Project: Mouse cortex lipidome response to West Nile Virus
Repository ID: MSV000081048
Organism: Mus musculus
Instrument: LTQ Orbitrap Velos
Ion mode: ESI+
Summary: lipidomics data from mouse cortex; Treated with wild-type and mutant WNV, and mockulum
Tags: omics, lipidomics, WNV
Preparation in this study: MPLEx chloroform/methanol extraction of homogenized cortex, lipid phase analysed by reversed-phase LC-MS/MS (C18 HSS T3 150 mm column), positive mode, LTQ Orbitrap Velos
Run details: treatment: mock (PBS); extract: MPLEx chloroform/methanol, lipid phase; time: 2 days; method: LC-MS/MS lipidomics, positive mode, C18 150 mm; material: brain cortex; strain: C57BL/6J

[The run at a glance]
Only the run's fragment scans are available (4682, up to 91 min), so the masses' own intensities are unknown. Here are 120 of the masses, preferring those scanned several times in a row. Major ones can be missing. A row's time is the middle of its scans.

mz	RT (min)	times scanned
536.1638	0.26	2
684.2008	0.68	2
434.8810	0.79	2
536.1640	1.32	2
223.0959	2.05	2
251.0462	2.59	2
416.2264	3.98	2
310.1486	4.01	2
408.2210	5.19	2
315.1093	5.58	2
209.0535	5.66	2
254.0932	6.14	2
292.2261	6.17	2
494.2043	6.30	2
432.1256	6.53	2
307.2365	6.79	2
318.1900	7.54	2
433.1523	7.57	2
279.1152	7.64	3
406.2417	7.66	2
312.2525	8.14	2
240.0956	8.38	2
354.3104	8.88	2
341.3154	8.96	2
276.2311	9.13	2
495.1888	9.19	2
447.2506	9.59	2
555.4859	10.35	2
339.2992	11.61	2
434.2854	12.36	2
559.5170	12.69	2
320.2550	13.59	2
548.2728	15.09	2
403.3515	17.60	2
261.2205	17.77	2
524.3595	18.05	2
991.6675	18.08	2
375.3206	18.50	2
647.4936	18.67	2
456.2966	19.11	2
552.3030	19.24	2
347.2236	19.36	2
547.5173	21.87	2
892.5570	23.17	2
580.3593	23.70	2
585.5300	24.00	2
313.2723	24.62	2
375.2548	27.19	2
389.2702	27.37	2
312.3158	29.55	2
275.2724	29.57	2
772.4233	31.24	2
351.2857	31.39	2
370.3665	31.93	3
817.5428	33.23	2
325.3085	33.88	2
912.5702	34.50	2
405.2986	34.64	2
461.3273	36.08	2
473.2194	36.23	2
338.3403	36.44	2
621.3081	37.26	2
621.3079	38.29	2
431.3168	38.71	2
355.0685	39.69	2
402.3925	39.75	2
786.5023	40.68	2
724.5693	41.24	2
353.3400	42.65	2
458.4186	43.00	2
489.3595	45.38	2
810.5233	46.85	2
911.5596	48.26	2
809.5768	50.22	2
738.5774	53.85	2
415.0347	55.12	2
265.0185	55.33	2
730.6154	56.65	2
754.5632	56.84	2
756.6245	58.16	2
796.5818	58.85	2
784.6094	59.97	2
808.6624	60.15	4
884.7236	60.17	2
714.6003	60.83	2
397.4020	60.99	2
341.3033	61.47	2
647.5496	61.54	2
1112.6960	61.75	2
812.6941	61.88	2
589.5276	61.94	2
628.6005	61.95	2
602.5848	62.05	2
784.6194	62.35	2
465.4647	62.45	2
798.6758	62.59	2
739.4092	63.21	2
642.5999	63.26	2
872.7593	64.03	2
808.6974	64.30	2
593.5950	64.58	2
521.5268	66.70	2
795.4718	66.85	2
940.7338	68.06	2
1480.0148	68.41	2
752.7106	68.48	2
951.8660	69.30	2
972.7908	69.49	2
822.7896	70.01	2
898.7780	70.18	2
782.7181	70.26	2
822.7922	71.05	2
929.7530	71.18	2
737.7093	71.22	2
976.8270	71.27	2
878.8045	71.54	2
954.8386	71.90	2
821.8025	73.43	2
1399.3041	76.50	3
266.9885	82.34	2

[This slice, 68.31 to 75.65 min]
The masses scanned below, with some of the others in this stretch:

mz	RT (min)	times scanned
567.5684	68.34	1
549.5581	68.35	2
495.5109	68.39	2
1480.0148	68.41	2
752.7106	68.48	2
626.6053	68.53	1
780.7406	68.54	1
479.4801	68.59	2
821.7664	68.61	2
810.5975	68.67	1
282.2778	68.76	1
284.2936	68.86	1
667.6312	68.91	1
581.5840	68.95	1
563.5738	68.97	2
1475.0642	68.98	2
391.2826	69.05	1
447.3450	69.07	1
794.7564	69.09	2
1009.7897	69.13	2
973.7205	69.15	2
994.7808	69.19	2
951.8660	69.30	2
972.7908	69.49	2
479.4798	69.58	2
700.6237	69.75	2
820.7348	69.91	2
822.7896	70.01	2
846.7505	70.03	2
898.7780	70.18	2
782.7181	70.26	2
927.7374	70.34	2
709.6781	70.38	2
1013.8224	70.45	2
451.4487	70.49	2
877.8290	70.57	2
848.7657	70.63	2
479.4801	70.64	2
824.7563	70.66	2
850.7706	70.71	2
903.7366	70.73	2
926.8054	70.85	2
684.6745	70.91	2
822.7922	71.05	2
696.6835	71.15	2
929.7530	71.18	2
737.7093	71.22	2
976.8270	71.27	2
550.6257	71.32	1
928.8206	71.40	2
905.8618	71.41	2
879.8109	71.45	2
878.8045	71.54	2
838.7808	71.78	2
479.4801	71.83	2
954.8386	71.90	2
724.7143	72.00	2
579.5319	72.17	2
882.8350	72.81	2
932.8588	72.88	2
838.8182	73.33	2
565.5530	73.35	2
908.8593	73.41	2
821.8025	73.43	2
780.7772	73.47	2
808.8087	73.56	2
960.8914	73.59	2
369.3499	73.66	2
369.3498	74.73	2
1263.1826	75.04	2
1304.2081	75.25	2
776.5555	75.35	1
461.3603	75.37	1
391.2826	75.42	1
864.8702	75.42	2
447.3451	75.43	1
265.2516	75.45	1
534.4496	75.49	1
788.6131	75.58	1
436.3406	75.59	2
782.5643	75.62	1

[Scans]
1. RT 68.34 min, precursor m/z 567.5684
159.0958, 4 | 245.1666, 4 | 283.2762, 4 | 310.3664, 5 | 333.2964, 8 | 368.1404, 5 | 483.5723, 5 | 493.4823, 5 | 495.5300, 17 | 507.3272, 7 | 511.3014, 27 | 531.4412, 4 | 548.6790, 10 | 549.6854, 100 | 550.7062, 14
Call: Best ion formula, uncertain: C37H75O3+. This scan alone may not settle the call.

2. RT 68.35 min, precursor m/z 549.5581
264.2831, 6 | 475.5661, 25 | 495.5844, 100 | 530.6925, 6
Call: Reads as inorganic or metal-containing ion. Confidence 0.80.

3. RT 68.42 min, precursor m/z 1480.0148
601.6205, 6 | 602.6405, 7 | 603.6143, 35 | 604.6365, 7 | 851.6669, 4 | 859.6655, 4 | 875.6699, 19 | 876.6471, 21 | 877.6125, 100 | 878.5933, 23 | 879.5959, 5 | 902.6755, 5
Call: Best ion formula, uncertain: C81H150NaO17P2+. This scan alone may not settle the call. Much of the strong signal is not assigned to this ion.

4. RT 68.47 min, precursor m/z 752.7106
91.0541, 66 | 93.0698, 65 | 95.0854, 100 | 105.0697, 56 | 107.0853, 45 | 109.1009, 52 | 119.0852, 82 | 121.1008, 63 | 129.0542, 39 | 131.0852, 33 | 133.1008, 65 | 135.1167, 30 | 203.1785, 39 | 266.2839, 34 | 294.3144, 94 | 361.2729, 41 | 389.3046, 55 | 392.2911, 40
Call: Best ion formula, uncertain: C47H94NO5+. This scan alone may not settle the call. Confidence 0.78.
Peaks: 389.3046 = C25H41O3+ | 361.2729 = C23H37O3+ | 294.3144 = C20H40N+ | 266.2839 = C18H36N+ | 203.1785 = C15H23+ | 135.1167 = C10H15+ | 133.1008 = C10H13+ | 131.0852 = C10H11+ | 129.0542 = C6H9O3+ | 121.1008 = C9H13+ | 119.0852 = C9H11+ | 109.1009 = C8H13+ | 107.0853 = C8H11+ | 105.0697 = C8H9+ | 95.0854 = C7H11+ | 93.0698 = C7H9+ | 91.0541 = C7H7+

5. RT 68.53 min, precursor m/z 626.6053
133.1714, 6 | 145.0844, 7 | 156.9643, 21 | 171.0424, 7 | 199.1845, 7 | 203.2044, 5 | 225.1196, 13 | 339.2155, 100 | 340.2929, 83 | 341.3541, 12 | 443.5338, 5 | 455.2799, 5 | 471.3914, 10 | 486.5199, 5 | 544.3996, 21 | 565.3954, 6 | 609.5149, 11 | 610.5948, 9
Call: Best ion formula, uncertain: C39H80NO4+. This scan alone may not settle the call. Much of the strong signal is not assigned to this ion.

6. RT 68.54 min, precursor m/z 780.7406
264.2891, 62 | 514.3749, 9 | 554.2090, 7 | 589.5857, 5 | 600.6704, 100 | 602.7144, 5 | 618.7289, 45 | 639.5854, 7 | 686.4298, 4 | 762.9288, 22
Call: Best ion formula, uncertain: C49H98NO5+.

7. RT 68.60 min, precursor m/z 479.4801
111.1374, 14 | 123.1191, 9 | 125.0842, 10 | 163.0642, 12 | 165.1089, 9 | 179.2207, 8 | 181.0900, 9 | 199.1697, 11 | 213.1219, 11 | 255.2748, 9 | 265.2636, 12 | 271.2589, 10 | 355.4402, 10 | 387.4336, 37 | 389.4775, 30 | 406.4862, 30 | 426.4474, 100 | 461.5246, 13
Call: Best ion formula, uncertain: C32H63O2+. This scan alone may not settle the call.

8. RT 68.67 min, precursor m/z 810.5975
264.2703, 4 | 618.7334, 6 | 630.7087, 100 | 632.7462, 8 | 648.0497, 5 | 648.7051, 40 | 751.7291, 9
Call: Best ion formula, uncertain: C46H85NO8P+. Much of the strong signal is not assigned to this ion.

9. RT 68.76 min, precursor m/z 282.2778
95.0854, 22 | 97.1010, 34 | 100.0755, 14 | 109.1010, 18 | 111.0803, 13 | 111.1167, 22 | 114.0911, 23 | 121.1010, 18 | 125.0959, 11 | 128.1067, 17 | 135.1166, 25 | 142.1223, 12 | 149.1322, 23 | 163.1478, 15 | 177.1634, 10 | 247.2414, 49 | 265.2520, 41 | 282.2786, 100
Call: Tentatively the lipid FA 18:1 amide (C18H35NO, [M+H]+). Confidence 0.53.
Peaks: 282.2786 = C18H36NO+ precursor | 265.2520 = C18H33O+ | 247.2414 = C18H31+ | 149.1322 = C11H17+ | 142.1223 = C8H16NO+ | 135.1166 = C10H15+ | 128.1067 = C7H14NO+ | 125.0959 = C8H13O+ | 121.1010 = C9H13+ | 114.0911 = C6H12NO+ | 111.1167 = C8H15+ | 111.0803 = C7H11O+ | 109.1010 = C8H13+ | 100.0755 = C5H10NO+ | 97.1010 = C7H13+ | 95.0854 = C7H11+

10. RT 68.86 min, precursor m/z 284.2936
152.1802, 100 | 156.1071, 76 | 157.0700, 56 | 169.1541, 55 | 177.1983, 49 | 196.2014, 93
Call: The ion is C18H38NO+. Much of the strong signal is not assigned to this ion.

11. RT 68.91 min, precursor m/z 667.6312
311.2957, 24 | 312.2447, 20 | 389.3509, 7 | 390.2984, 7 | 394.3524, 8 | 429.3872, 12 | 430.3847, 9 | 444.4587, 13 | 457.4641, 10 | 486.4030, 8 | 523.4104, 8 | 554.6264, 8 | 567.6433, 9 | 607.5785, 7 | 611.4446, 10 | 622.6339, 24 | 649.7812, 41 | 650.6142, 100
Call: The ion is C41H83N2O4+. This scan alone may not settle the call.

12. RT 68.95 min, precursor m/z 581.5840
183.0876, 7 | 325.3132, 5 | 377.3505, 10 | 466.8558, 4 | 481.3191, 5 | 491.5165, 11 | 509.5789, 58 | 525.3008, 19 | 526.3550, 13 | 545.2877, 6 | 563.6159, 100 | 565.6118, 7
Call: Best ion formula, uncertain: C38H77O3+. This scan alone may not settle the call.

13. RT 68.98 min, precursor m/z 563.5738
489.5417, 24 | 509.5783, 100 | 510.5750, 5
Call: Best ion formula, uncertain: C38H75O2+. Another ion of the same compound would help confirm this. Much of the strong signal is not assigned to this ion.

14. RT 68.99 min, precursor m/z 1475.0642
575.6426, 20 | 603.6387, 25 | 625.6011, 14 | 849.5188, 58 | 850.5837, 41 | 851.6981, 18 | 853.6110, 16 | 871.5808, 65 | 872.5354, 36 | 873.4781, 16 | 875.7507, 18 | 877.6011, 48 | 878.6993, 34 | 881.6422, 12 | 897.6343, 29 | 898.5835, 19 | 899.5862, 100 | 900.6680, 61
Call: Best ion formula, uncertain: C81H154NO17P2+. This scan alone may not settle the call. Much of the strong signal is not assigned to this ion.

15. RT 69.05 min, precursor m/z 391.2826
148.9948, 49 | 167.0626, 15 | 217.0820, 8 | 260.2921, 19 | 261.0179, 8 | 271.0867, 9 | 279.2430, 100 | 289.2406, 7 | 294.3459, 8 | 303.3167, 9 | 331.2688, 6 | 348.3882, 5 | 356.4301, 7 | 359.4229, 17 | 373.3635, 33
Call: Best ion formula, uncertain: C24H39O4+. This scan alone may not settle the call. Much of the strong signal is not assigned to this ion.

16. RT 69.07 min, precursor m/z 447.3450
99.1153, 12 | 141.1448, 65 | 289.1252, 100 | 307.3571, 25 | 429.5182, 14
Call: Best ion formula, uncertain: C28H47O4+. This scan alone may not settle the call. Much of the strong signal is not assigned to this ion.

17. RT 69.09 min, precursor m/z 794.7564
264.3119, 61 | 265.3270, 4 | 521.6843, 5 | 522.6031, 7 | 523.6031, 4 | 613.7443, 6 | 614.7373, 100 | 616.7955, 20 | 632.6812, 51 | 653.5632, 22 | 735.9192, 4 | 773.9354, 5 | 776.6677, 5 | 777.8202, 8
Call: Best ion formula, uncertain: C50H100NO5+.

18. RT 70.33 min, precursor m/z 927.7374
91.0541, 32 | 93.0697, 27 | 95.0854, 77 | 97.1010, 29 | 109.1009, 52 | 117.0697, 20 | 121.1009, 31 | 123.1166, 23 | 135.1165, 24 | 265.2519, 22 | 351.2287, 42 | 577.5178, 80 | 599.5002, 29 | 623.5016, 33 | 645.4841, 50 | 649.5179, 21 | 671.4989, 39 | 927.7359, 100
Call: Best ion formula, uncertain: C59H100NaO6+.
Peaks: 927.7359 = C59H100NaO6+ precursor | 671.4989 = C43H68NaO4+ | 351.2287 = C22H32NaO2+ | 265.2519 = C18H33O+ | 135.1165 = C10H15+ | 123.1166 = C9H15+ | 121.1009 = C9H13+ | 117.0697 = C9H9+ | 109.1009 = C8H13+ | 97.1010 = C7H13+ | 95.0854 = C7H11+ | 93.0697 = C7H9+ | 91.0541 = C7H7+

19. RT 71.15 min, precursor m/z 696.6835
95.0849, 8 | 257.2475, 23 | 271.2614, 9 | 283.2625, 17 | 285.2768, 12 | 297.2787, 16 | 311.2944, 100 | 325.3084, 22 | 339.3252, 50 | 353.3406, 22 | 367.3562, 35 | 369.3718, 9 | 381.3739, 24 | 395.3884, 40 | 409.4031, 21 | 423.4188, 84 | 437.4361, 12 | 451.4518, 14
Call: C44H90NO4+; most likely C44H86O4 as [M+NH4]+. No structure assigned. Confidence 0.95.
Peaks: 451.4518 = C30H59O2+ | 437.4361 = C29H57O2+ | 423.4188 = C28H55O2+ | 409.4031 = C27H53O2+ | 395.3884 = C26H51O2+ | 369.3718 = C24H49O2+ | 367.3562 = C24H47O2+ | 353.3406 = C23H45O2+ | 339.3252 = C22H43O2+ | 325.3084 = C21H41O2+ | 311.2944 = C20H39O2+ | 297.2787 = C19H37O2+ | 283.2625 = C18H35O2+ | 257.2475 = C16H33O2+ | 95.0849 = C7H11+

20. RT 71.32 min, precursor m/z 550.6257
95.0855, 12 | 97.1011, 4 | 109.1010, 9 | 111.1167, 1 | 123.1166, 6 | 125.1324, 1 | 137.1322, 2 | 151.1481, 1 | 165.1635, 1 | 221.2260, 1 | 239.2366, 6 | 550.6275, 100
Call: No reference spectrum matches. No confident formula. Fragments with one fitting formula: 165.1635 C12H21+, 151.1481 C11H19+, 137.1322 C10H17+, 125.1324 C9H17+, 123.1166 C9H15+, 111.1167 C8H15+, 109.1010 C8H13+, 97.1011 C7H13+, 95.0855 C7H11+.

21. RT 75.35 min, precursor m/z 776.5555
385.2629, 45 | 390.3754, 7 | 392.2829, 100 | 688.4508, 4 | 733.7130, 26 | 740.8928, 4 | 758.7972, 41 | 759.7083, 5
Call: Probably PE 40:5, C45H80NO8P, as [M+H-H2O]+.

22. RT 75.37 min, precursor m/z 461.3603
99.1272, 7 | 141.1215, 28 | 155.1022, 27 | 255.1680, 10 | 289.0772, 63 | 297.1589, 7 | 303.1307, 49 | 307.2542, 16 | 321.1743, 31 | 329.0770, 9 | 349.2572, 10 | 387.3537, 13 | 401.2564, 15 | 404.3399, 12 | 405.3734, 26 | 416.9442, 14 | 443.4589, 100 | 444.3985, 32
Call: Best ion formula, uncertain: C29H49O4+. This scan alone may not settle the call. Much of the strong signal is not assigned to this ion.

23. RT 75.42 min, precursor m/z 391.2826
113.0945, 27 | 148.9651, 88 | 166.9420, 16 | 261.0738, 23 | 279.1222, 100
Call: Best ion formula, uncertain: C24H39O4+. This scan alone may not settle the call. Much of the strong signal is not assigned to this ion.

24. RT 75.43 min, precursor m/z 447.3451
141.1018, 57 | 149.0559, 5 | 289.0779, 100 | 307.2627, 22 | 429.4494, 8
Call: Best ion formula, uncertain: C28H47O4+. This scan alone may not settle the call. Much of the strong signal is not assigned to this ion.

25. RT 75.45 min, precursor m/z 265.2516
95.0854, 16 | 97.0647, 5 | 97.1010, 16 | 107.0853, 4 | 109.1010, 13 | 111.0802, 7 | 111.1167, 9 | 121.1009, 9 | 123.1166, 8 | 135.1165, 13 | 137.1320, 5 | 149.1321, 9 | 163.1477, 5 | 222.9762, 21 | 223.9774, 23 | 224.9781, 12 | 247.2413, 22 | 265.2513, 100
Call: The ion is C18H33O+. Confidence 1.00. Likely class: Fatty Acyls.
Peaks: 265.2513 = C18H33O+ precursor | 247.2413 = C18H31+ | 163.1477 = C12H19+ | 149.1321 = C11H17+ | 137.1320 = C10H17+ | 135.1165 = C10H15+ | 123.1166 = C9H15+ | 121.1009 = C9H13+ | 111.1167 = C8H15+ | 111.0802 = C7H11O+ | 109.1010 = C8H13+ | 107.0853 = C8H11+ | 97.1010 = C7H13+ | 97.0647 = C6H9O+ | 95.0854 = C7H11+

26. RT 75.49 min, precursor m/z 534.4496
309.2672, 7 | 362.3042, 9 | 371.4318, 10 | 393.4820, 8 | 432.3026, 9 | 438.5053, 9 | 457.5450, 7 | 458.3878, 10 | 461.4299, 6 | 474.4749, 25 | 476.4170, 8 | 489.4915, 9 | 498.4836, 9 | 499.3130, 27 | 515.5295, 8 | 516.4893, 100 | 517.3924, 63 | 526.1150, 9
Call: Best ion formula, uncertain: C33H60NO4+. This scan alone may not settle the call. Much of the strong signal is not assigned to this ion.

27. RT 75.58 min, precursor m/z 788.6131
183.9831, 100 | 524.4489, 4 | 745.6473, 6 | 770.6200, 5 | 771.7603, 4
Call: Best ion formula, uncertain: C44H87NO8P+. This scan alone may not settle the call.

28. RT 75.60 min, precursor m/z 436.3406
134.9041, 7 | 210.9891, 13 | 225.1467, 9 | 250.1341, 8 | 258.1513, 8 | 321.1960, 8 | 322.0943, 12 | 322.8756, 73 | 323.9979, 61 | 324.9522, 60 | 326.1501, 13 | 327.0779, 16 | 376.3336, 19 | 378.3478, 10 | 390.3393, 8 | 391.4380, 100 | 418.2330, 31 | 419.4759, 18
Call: Best ion formula, uncertain: C26H46NO4+. This scan alone may not settle the call. Much of the strong signal is not assigned to this ion.

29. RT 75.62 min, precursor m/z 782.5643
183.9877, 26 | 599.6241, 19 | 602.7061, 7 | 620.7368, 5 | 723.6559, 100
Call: Best ion formula, uncertain: C44H81NO8P+. This scan alone may not settle the call. Much of the strong signal is not assigned to this ion.

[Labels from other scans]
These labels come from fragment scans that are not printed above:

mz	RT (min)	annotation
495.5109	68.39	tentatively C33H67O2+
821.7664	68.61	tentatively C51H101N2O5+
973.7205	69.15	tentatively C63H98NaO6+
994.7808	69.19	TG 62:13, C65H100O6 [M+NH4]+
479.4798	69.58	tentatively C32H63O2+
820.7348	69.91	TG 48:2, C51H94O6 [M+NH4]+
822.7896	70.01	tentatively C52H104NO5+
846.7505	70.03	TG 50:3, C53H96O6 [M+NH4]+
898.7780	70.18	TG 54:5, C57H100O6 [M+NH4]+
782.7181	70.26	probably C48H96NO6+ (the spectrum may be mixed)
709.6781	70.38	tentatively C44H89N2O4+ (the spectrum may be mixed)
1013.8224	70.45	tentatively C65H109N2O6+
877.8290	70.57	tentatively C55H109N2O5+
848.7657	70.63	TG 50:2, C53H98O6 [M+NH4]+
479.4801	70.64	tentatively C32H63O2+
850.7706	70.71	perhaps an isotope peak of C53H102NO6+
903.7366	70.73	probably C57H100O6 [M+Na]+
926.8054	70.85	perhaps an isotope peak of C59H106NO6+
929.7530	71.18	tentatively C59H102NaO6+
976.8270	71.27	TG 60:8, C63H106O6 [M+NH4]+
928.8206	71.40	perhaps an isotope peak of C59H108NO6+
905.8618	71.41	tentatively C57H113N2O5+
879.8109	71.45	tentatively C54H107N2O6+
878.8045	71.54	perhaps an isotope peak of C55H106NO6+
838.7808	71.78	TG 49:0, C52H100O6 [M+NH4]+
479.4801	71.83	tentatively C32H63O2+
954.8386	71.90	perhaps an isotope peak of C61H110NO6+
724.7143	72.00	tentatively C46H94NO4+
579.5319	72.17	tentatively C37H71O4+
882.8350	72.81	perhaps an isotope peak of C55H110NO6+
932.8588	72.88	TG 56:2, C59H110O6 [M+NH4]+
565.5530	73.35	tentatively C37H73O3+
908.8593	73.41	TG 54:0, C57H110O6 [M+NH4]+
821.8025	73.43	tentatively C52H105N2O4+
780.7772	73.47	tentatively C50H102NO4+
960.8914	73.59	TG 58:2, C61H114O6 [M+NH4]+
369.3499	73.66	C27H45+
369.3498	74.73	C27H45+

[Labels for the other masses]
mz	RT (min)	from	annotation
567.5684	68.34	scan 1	tentatively C37H75O3+
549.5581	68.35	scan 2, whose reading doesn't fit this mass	unknown
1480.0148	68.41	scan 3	tentatively C81H150NaO17P2+ (the spectrum may be mixed)
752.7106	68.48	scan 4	tentatively C47H94NO5+
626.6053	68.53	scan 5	tentatively C39H80NO4+ (the spectrum may be mixed)
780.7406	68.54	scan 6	tentatively C49H98NO5+
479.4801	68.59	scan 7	tentatively C32H63O2+
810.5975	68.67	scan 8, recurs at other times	tentatively C46H85NO8P+ (the spectrum may be mixed) (perhaps background, or a peak's tail)
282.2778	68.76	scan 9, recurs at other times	tentatively FA 18:1 amide, C18H35NO [M+H]+, usually a lab contaminant (perhaps background, or a peak's tail)
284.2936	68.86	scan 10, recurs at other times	probably C18H38NO+ (the spectrum may be mixed) (perhaps background, or a peak's tail)
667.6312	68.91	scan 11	probably C41H83N2O4+
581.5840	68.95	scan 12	tentatively C38H77O3+
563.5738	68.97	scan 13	tentatively C38H75O2+ (the spectrum may be mixed)
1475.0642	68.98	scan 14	tentatively C81H154NO17P2+ (the spectrum may be mixed)
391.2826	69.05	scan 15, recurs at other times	tentatively C24H39O4+ (the spectrum may be mixed) (perhaps background, or a peak's tail)
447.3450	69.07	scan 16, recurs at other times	tentatively C28H47O4+ (the spectrum may be mixed) (perhaps background, or a peak's tail)
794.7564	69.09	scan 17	tentatively C50H100NO5+
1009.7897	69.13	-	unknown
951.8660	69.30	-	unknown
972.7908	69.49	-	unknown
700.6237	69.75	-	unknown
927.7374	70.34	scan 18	tentatively C59H100NaO6+
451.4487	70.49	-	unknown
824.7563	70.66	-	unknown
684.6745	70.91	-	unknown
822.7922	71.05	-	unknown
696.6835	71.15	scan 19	probably C44H86O4 [M+NH4]+
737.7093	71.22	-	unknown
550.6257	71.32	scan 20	unknown
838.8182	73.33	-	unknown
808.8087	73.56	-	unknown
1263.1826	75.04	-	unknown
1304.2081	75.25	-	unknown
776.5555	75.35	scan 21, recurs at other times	likely PE 40:5, C45H80NO8P [M+H-H2O]+ (perhaps background, or a peak's tail)
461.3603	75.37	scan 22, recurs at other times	tentatively C29H49O4+ (the spectrum may be mixed) (perhaps background, or a peak's tail)
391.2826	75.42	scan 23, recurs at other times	tentatively C24H39O4+ (the spectrum may be mixed) (perhaps background, or a peak's tail)
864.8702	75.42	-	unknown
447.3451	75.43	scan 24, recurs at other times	tentatively C28H47O4+ (the spectrum may be mixed) (perhaps background, or a peak's tail)
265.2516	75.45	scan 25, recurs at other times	C18H33O+ (perhaps background, or a peak's tail)
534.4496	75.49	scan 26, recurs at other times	tentatively C33H60NO4+ (the spectrum may be mixed) (perhaps background, or a peak's tail)
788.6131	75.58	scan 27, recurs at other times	tentatively C44H87NO8P+ (perhaps background, or a peak's tail)
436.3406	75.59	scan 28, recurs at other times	tentatively C26H46NO4+ (the spectrum may be mixed) (perhaps background, or a peak's tail)
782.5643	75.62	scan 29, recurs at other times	tentatively C44H81NO8P+ (the spectrum may be mixed) (perhaps background, or a peak's tail)